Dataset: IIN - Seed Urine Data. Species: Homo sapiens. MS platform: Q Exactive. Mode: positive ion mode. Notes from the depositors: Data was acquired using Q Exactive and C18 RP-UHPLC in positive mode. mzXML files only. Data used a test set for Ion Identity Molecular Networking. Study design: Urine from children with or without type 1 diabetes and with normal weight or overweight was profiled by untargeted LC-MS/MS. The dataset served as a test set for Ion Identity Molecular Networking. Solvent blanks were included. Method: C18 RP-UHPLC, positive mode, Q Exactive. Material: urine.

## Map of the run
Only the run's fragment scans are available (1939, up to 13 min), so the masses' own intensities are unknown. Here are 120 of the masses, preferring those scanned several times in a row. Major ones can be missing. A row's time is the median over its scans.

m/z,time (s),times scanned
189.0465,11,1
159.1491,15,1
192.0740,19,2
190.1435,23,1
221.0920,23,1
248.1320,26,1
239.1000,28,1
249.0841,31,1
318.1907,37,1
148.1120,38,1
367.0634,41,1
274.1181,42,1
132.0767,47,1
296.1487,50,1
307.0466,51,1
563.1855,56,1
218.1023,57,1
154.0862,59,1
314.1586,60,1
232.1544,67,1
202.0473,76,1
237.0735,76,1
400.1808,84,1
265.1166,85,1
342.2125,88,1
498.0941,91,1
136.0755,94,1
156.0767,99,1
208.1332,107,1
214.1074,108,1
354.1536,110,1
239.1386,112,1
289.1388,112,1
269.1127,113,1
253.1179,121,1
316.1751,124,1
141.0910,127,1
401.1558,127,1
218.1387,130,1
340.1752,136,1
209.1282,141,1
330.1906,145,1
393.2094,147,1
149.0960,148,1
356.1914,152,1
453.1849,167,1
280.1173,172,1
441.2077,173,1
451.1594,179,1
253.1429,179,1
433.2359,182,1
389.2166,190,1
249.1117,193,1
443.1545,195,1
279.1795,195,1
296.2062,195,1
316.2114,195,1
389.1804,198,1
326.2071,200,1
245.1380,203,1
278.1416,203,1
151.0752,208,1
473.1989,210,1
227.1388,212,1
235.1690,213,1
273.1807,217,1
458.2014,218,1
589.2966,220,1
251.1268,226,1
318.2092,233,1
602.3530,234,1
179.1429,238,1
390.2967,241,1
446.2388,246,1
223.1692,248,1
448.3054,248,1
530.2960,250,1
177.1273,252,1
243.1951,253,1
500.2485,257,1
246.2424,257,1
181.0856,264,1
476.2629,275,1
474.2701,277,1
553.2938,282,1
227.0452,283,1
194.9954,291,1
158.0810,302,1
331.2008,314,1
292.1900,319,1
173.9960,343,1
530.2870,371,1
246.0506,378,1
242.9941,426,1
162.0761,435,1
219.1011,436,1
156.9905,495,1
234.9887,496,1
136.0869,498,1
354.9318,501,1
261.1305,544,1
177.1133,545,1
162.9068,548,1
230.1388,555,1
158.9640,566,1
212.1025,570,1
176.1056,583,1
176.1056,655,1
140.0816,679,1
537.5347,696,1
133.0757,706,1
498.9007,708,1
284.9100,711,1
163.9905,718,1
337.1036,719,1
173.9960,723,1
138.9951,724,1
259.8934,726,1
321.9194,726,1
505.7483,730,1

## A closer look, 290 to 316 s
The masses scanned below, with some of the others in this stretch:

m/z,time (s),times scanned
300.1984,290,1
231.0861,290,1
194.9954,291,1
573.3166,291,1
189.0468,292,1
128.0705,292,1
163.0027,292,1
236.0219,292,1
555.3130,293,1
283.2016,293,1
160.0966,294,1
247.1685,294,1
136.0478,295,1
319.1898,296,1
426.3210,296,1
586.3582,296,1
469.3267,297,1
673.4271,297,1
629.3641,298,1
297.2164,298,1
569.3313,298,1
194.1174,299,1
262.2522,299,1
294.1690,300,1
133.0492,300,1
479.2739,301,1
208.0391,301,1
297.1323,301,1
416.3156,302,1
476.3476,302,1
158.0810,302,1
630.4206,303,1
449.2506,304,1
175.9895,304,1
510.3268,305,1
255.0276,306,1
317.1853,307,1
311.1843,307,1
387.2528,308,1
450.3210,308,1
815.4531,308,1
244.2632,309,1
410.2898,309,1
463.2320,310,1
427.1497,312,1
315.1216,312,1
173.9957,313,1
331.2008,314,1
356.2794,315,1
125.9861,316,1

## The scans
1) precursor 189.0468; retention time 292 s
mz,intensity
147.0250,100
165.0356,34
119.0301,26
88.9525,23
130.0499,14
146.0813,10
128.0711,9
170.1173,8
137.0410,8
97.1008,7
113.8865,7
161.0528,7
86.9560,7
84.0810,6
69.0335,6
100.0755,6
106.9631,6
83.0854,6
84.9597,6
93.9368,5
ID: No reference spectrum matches. Formula: undetermined. Fragments with one fitting formula: 130.0499 C5H8NO3+, 128.0711 C6H10NO2+.

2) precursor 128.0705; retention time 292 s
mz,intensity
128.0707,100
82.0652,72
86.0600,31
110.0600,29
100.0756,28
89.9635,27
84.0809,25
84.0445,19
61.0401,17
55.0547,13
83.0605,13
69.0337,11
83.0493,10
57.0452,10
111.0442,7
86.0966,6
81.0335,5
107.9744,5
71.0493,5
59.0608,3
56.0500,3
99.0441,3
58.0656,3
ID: Composition C6H10NO2+; not identified further. Confidence 1.00.
Fragment ions: 55.0547 C4H7+ loss of C2H3NO2; 56.0500 C3H6N+ loss of C3H4O2; 58.0656 C3H8N+ loss of C3H2O2; 69.0337 C4H5O+ loss of C2H5NO; 71.0493 C4H7O+ loss of C2H3NO; 81.0335 C5H5O+ loss of CH5NO; 82.0652 C5H8N+ loss of CH2O2; 83.0493 C5H7O+ loss of CH3NO; 84.0445 C4H6NO+ loss of C2H4O; 84.0809 C5H10N+ loss of CO2; 86.0600 C4H8NO+ loss of C2H2O; 99.0441 C5H7O2+ loss of CH3N; 100.0756 C5H10NO+ loss of CO; 110.0600 C6H8NO+ loss of H2O; 111.0442 C6H7O2+ loss of NH3; 128.0707 C6H10NO2+ precursor

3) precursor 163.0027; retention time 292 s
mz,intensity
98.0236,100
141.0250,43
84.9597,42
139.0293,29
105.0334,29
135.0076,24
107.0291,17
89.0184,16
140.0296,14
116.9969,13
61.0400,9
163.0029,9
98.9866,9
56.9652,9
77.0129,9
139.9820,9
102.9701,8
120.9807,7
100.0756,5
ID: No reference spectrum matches. Formula: undetermined. Losses from the precursor: CO to 135.0076, CH2O2 to 116.9969. Fragments with one fitting formula: 98.0236 C4H4NO2+.

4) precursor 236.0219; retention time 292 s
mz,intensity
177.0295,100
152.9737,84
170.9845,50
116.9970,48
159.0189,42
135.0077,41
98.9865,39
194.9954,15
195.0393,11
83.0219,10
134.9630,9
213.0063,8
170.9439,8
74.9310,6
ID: Reads as calcium adduct ion (CaC7H8N4O3+). Confidence 0.57.

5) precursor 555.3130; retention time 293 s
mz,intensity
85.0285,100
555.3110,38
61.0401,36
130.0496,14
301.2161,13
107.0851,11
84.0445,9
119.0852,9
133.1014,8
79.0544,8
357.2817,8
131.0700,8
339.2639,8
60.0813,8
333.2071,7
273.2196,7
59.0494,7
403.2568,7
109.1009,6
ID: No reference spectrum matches. Formula: undetermined. Fragments with one fitting formula: 133.1014 C10H13+, 131.0700 C6H11O3+, 130.0496 C5H8NO3+, 119.0852 C9H11+, 109.1009 C8H13+, 107.0851 C8H11+, 85.0285 C4H5O2+, 84.0445 C4H6NO+, 79.0544 C6H7+, 60.0813 C3H10N+, 59.0494 C3H7O+. Possible markers: 85.0285 (the acylcarnitine marker).

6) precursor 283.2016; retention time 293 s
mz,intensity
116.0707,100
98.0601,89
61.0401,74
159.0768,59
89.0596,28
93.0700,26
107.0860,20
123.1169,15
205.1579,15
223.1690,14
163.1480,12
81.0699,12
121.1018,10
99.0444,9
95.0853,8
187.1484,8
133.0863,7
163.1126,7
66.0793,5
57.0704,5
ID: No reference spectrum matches. Ranked ion formulas (unconfirmed): C15H27N2O3+ 0.74. The first would be C15H26N2O3 as [M+H]+. Assuming C15H27N2O3+: fragment formulas: 223.1690 C14H23O2+, 205.1579 C14H21O+, 187.1484 C14H19+, 163.1480 C12H19+, 163.1126 C11H15O+, 159.0768 C6H11N2O3+, 123.1169 C9H15+, 121.1018 C9H13+, 116.0707 C5H10NO2+, 107.0860 C8H11+, 99.0444 C5H7O2+, 98.0601 C5H8NO+, 95.0853 C7H11+, 93.0700 C7H9+, 81.0699 C6H9+, 57.0704 C4H9+.

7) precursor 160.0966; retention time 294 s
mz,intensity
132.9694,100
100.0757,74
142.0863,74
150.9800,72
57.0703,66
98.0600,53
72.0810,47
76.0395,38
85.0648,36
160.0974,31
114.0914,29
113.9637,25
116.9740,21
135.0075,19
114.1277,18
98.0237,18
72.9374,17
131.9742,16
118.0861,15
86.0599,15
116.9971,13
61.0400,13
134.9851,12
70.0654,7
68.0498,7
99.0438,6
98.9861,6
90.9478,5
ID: Likely formula C7H13NO3 ([M+H]+, ion C7H14NO3+). Confidence 0.99.
Possible structures for C7H13NO3 [M+H]+ (probability): 7% Gly-C5:0, CCCCC(=O)NCC(=O)O; 4% Isovalerylglycine, CC(C)CC(=O)NCC(=O)O; 3% 2-methylbutyrylglycine, CCC(C)C(=O)NCC(=O)O; 86% not listed
Fragment ions: 57.0703 C4H9+; 68.0498 C4H6N+ loss of C3H8O3; 70.0654 C4H8N+ loss of C3H6O3; 72.0810 C4H10N+ loss of C3H4O3; 76.0395 C2H6NO2+ loss of C5H8O; 85.0648 C5H9O+ loss of C2H5NO2; 86.0599 C4H8NO+ loss of C3H6O2; 98.0237 C4H4NO2+; 98.0600 C5H8NO+ loss of C2H6O2; 99.0438 C5H7O2+ loss of C2H7NO; 100.0757 C5H10NO+ loss of C2H4O2; 114.0914 C6H12NO+ loss of CH2O2; 118.0861 C5H12NO2+ loss of C2H2O; 142.0863 C7H12NO2+ loss of H2O; 160.0974 C7H14NO3+ precursor

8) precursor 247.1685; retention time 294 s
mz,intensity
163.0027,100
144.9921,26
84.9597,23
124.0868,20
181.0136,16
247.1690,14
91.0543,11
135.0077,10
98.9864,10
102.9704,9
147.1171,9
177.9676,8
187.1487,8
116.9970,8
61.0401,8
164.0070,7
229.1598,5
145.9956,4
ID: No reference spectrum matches. Formula: undetermined. Fragments with one fitting formula: 147.1171 C11H15+, 124.0868 C6H10N3+, 91.0543 C7H7+.

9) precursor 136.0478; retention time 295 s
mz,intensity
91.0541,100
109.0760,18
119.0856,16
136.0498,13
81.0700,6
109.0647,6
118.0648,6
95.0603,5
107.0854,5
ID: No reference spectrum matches. Formula: undetermined. Fragments with one fitting formula: 81.0700 C6H9+.

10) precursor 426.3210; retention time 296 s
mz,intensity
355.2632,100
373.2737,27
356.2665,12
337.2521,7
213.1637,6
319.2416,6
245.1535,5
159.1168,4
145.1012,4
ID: [M+NH4]+ of cholic acid (C24H40O5); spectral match. C(C)(CCC(=O)O)C1CCC2C3C(O)CC4CC(O)CCC4(C)C3CC(O)C12C. Compound class: Lipids and lipid-like molecules > Steroids and steroid derivatives.
Fragment ions: 145.1012 C11H13+; 159.1168 C12H15+; 213.1637 C16H21+; 337.2521 C24H33O+; 355.2632 C24H35O2+; 373.2737 C24H37O3+ loss of 2 H2O + NH3

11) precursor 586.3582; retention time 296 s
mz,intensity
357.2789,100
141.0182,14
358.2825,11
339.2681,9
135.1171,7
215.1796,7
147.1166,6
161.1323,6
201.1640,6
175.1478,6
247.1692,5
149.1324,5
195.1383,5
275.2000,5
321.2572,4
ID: Likely formula C30H48O10 ([M+NH4]+, ion C30H52NO10+). Confidence 0.99. Likely class: Steroids and steroid derivatives.
Possible structures for C30H48O10 [M+NH4]+ (probability): 14% CC(CCC(=O)O)C1CCC2C3C(O)CC4CC(OC5OC(C(=O)O)C(O)C(O)C5O)CCC4(C)C3CCC12C; 11% chenodeoxycholoyl-24-O-(beta-glucuronate), CC(CCC(=O)OC1OC(C(=O)O)C(O)C(O)C1O)C1CCC2C3C(O)CC4CC(O)CCC4(C)C3CCC12C; 6% hyodeoxycholate 6-O-(beta-glucuronate), CC(CCC(=O)O)C1CCC2C3CC(OC4OC(C(=O)O)C(O)C(O)C4O)C4CC(O)CCC4(C)C3CCC12C; 5% deoxycholic acid 3-glucuronide, CC(CCC(=O)O)C1CCC2C3CCC4CC(OC5OC(C(=O)O)C(O)C(O)C5O)CCC4(C)C3CC(O)C12C; 64% not listed
Fragment ions: 135.1171 C10H15+; 141.0182 C6H5O4+; 147.1166 C11H15+; 149.1324 C11H17+; 161.1323 C12H17+; 175.1478 C13H19+; 195.1383 C12H19O2+; 201.1640 C15H21+; 215.1796 C16H23+; 247.1692 C16H23O2+; 275.2000 C18H27O2+; 321.2572 C24H33+; 357.2789 C24H37O2+

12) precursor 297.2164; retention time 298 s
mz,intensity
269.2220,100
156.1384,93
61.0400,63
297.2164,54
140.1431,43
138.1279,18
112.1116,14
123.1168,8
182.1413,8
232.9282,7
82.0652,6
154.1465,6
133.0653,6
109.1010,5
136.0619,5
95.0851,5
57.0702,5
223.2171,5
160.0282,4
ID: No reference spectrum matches. Ranked ion formulas (unconfirmed): C16H29N2O3+ 0.51. The first would be C16H28N2O3 as [M+H]+. Assuming C16H29N2O3+: peaks explained: 269.2220 C15H29N2O2+, 223.2171 C14H27N2+, 156.1384 C9H18NO+, 140.1431 C9H18N+, 138.1279 C9H16N+, 133.0653 C9H9O+, 123.1168 C9H15+, 112.1116 C7H14N+, 109.1010 C8H13+, 95.0851 C7H11+, 82.0652 C5H8N+, 57.0702 C4H9+. Losses from the precursor: CO to 269.2220.

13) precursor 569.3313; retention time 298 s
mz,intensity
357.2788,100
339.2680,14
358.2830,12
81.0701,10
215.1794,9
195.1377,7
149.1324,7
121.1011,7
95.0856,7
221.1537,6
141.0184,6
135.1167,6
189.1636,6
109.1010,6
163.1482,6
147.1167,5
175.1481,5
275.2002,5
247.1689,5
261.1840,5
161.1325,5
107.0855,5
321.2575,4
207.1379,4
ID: Elutes with scan 11, and the two masses fit one molecule, C30H48O10, as [M+NH4]+ there and [M+H]+ here. [M+H]+ of C30H48O10; probably CC(CCC(=O)O)C1CCC2C3C(O)CC4CC(OC5OC(C(=O)O)C(O)C(O)C5O)CCC4(C)C3CCC12C or a near isomer. Confidence 0.86. Likely class: Steroids and steroid derivatives.
Fragment ions: 81.0701 C6H9+; 95.0856 C7H11+; 107.0855 C8H11+; 109.1010 C8H13+; 121.1011 C9H13+; 135.1167 C10H15+; 141.0184 C6H5O4+; 147.1167 C11H15+; 149.1324 C11H17+; 161.1325 C12H17+; 163.1482 C12H19+; 175.1481 C13H19+; 189.1636 C14H21+; 195.1377 C12H19O2+; 207.1379 C13H19O2+; 215.1794 C16H23+; 221.1537 C14H21O2+; 247.1689 C16H23O2+; 261.1840 C17H25O2+; 275.2002 C18H27O2+; 339.2680 C24H35O+; 357.2788 C24H37O2+

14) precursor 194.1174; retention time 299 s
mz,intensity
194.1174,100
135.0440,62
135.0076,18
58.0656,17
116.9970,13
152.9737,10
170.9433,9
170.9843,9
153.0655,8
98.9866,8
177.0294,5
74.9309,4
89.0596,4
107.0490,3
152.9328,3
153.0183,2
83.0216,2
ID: Composition C11H16NO2+; not identified further. Confidence 0.96.
Fragment ions: 58.0656 C3H8N+; 107.0490 C7H7O+ loss of C4H9NO; 135.0440 C8H7O2+ loss of C3H9N; 194.1174 C11H16NO2+ precursor

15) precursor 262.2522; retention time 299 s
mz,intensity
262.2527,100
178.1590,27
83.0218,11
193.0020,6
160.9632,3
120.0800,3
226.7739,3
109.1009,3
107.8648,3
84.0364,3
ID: Tentative composition C18H32N+. Confidence 0.74.
Fragment ions: 109.1009 C8H13+; 120.0800 C8H10N+; 178.1590 C12H20N+ loss of C6H12; 262.2527 C18H32N+ precursor

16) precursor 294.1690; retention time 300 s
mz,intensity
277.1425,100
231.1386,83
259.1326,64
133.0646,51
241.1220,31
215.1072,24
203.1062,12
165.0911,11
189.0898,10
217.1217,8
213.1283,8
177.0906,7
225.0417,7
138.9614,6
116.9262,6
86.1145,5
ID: Likely formula C16H20O4 ([M+NH4]+, ion C16H24NO4+). Confidence 0.95.
Possible structures for C16H20O4 [M+NH4]+ (probability): 24% CC1=C(C)C(=O)C(CCC2(C)CCC(=O)O2)=C(C)C1=O; 16% CC(=CCC1=C(C)C(=O)C(C)=C(C)C1=O)CCC(=O)O; 60% not listed
Fragment ions: 133.0646 C9H9O+; 165.0911 C10H13O2+; 177.0906 C11H13O2+; 203.1062 C13H15O2+ loss of C3H9NO2; 213.1283 C15H17O+; 215.1072 C14H15O2+; 217.1217 C14H17O2+ loss of C2H7NO2; 231.1386 C15H19O2+ loss of CH5NO2; 241.1220 C16H17O2+ loss of 2 H2O + NH3; 259.1326 C16H19O3+ loss of H2O + NH3; 277.1425 C16H21O4+ loss of NH3

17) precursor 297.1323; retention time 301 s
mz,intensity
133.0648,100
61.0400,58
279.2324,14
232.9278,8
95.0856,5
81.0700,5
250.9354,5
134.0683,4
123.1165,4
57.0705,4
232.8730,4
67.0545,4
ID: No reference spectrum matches. Formula: undetermined. Fragments with one fitting formula: 95.0856 C7H11+, 81.0700 C6H9+.

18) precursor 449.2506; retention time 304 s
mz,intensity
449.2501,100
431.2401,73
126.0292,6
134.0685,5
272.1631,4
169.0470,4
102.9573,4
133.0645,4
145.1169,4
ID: Likely formula C23H38O7 ([M+Na]+, ion C23H38NaO7+). Confidence 0.93.
Possible structures for C23H38O7 [M+Na]+ (probability): 10% CCCCCC(O)C=CC1C2CC(OO2)C1CC=CCCCC(=O)OCC(O)CO; 7% 2-glyceryl-prostaglandin H2, CCCCCC(O)C=CC1C2CC(OO2)C1CC=CCCCC(=O)OC(CO)CO; 5% Prostaglandin E2-1-glyceryl ester, CCCCCC(O)C=CC1C(O)CC(=O)C1CC=CCCCC(=O)OCC(O)CO; 78% not listed
Fragment ions: 133.0645 C9H9O+; 169.0470 C6H10NaO4+; 431.2401 C23H36NaO6+ loss of H2O; 449.2501 C23H38NaO7+ precursor

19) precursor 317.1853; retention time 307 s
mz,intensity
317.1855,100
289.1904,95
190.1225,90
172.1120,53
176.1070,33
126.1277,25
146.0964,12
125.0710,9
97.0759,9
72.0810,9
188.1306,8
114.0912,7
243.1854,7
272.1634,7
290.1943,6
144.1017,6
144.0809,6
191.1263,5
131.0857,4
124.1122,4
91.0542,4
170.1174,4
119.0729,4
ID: Likely formula C18H24N2O3 ([M+H]+, ion C18H25N2O3+). Confidence 0.73.
Fragment ions: 72.0810 C4H10N+; 91.0542 C7H7+; 97.0759 C5H9N2+; 114.0912 C6H12NO+; 124.1122 C8H14N+; 125.0710 C6H9N2O+; 126.1277 C8H16N+; 131.0857 C10H11+; 144.0809 C10H10N+; 144.1017 C7H14NO2+; 146.0964 C10H12N+; 170.1174 C9H16NO2+; 172.1120 C12H14N+; 176.1070 C11H14NO+; 190.1225 C12H16NO+; 243.1854 C16H23N2+ loss of C2H2O3; 272.1634 C17H22NO2+ loss of CH3NO; 289.1904 C17H25N2O2+ loss of CO; 317.1855 C18H25N2O3+ precursor

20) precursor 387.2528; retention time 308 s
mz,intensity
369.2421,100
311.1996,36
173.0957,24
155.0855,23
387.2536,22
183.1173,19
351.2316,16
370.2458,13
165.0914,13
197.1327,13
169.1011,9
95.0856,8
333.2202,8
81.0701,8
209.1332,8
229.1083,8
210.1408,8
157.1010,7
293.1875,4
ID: Composition C24H35O4+; not identified further. Confidence 1.00. Likely class: Steroids and steroid derivatives.
Fragment ions: 81.0701 C6H9+; 95.0856 C7H11+; 155.0855 C12H11+; 157.1010 C12H13+; 165.0914 C10H13O2+; 169.1011 C13H13+; 173.0957 C12H13O+; 183.1173 C14H15+; 197.1327 C15H17+; 209.1332 C16H17+; 311.1996 C21H27O2+ loss of C3H8O2; 333.2202 C24H29O+ loss of 3 H2O; 351.2316 C24H31O2+ loss of 2 H2O; 369.2421 C24H33O3+ loss of H2O; 387.2536 C24H35O4+ precursor

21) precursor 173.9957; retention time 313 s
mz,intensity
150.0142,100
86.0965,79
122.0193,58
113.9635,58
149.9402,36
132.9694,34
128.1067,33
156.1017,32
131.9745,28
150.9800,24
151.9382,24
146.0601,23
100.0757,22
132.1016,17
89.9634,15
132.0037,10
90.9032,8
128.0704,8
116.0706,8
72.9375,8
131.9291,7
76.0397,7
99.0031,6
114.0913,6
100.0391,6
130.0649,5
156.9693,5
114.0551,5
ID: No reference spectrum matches. Formula: undetermined.

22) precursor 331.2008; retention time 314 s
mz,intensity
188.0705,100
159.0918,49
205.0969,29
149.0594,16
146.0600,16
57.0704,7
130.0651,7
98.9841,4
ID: Level 2: Trp-C8:0 | C19H26N2O3 | [M+H]+ | c12ccccc1c(CC(NC(=O)CCCCCCC)C(=O)O)c[nH]2.
Fragment ions: 130.0651 C9H8N+ indolylmethyl (quinolinium); 146.0600 C9H8NO+; 159.0918 C10H11N2+ tryptophan immonium; 188.0705 C11H10NO2+ from *C(Cc1c[nH]c2ccccc12)C(=O)O; 205.0969 C11H13N2O2+ from *NC(Cc1c[nH]c2ccccc12)C(=O)O

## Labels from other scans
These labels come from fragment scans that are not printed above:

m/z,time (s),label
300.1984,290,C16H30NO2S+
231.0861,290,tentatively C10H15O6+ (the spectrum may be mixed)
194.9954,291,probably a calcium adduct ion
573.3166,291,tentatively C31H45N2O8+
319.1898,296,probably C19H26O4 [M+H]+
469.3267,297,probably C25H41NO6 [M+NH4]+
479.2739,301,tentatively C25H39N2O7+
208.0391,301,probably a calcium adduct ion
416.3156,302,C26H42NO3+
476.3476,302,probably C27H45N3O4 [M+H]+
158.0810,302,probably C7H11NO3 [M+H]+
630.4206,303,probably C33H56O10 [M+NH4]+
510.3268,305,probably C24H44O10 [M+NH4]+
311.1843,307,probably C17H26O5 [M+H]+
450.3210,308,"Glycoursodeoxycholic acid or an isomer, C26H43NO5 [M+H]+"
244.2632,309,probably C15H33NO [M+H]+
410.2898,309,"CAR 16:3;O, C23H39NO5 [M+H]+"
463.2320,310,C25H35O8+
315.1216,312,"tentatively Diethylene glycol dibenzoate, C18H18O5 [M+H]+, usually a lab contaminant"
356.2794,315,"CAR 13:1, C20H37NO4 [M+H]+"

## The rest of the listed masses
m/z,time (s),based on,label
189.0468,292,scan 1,not assigned
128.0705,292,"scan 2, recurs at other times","C6H10NO2+ (perhaps background, or a peak's tail)"
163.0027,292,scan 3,not assigned
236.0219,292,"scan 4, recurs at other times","probably a calcium adduct ion (perhaps background, or a peak's tail)"
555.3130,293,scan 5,not assigned
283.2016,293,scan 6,not assigned
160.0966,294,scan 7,probably C7H13NO3 [M+H]+
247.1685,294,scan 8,not assigned
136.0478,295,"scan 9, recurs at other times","not assigned (perhaps background, or a peak's tail)"
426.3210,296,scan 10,"putatively cholic acid, C24H40O5 [M+NH4]+"
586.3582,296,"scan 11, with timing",probably [M+NH4]+ of the molecule that gives 569.3313 (C30H48O10)
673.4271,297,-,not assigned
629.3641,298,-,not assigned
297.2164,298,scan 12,not assigned
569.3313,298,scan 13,"likely CC(CCC(=O)O)C1CCC2C3C(O)CC4CC(OC5OC(C(=O)O)C(O)C(O)C5O)CCC4(C)C3CCC12C or an isomer, C30H48O10 [M+H]+"
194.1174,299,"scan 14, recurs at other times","C11H16NO2+ (perhaps background, or a peak's tail)"
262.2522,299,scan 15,tentatively C18H32N+
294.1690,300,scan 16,probably C16H20O4 [M+NH4]+
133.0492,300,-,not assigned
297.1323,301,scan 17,not assigned
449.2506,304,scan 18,probably C23H38O7 [M+Na]+
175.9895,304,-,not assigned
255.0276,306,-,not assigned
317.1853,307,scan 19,probably C18H24N2O3 [M+H]+
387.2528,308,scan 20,C24H35O4+
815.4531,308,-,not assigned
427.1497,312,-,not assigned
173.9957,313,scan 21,not assigned
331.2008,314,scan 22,"putatively Trp-C8:0, C19H26N2O3 [M+H]+"
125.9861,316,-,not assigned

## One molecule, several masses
- At 298 s, 2 masses probably come from one molecule, likely CC(CCC(=O)O)C1CCC2C3C(O)CC4CC(OC5OC(C(=O)O)C(O)C(O)C5O)CCC4(C)C3CCC12C or an isomer (C30H48O10): 569.3313 [M+H]+ and 586.3582 [M+NH4]+.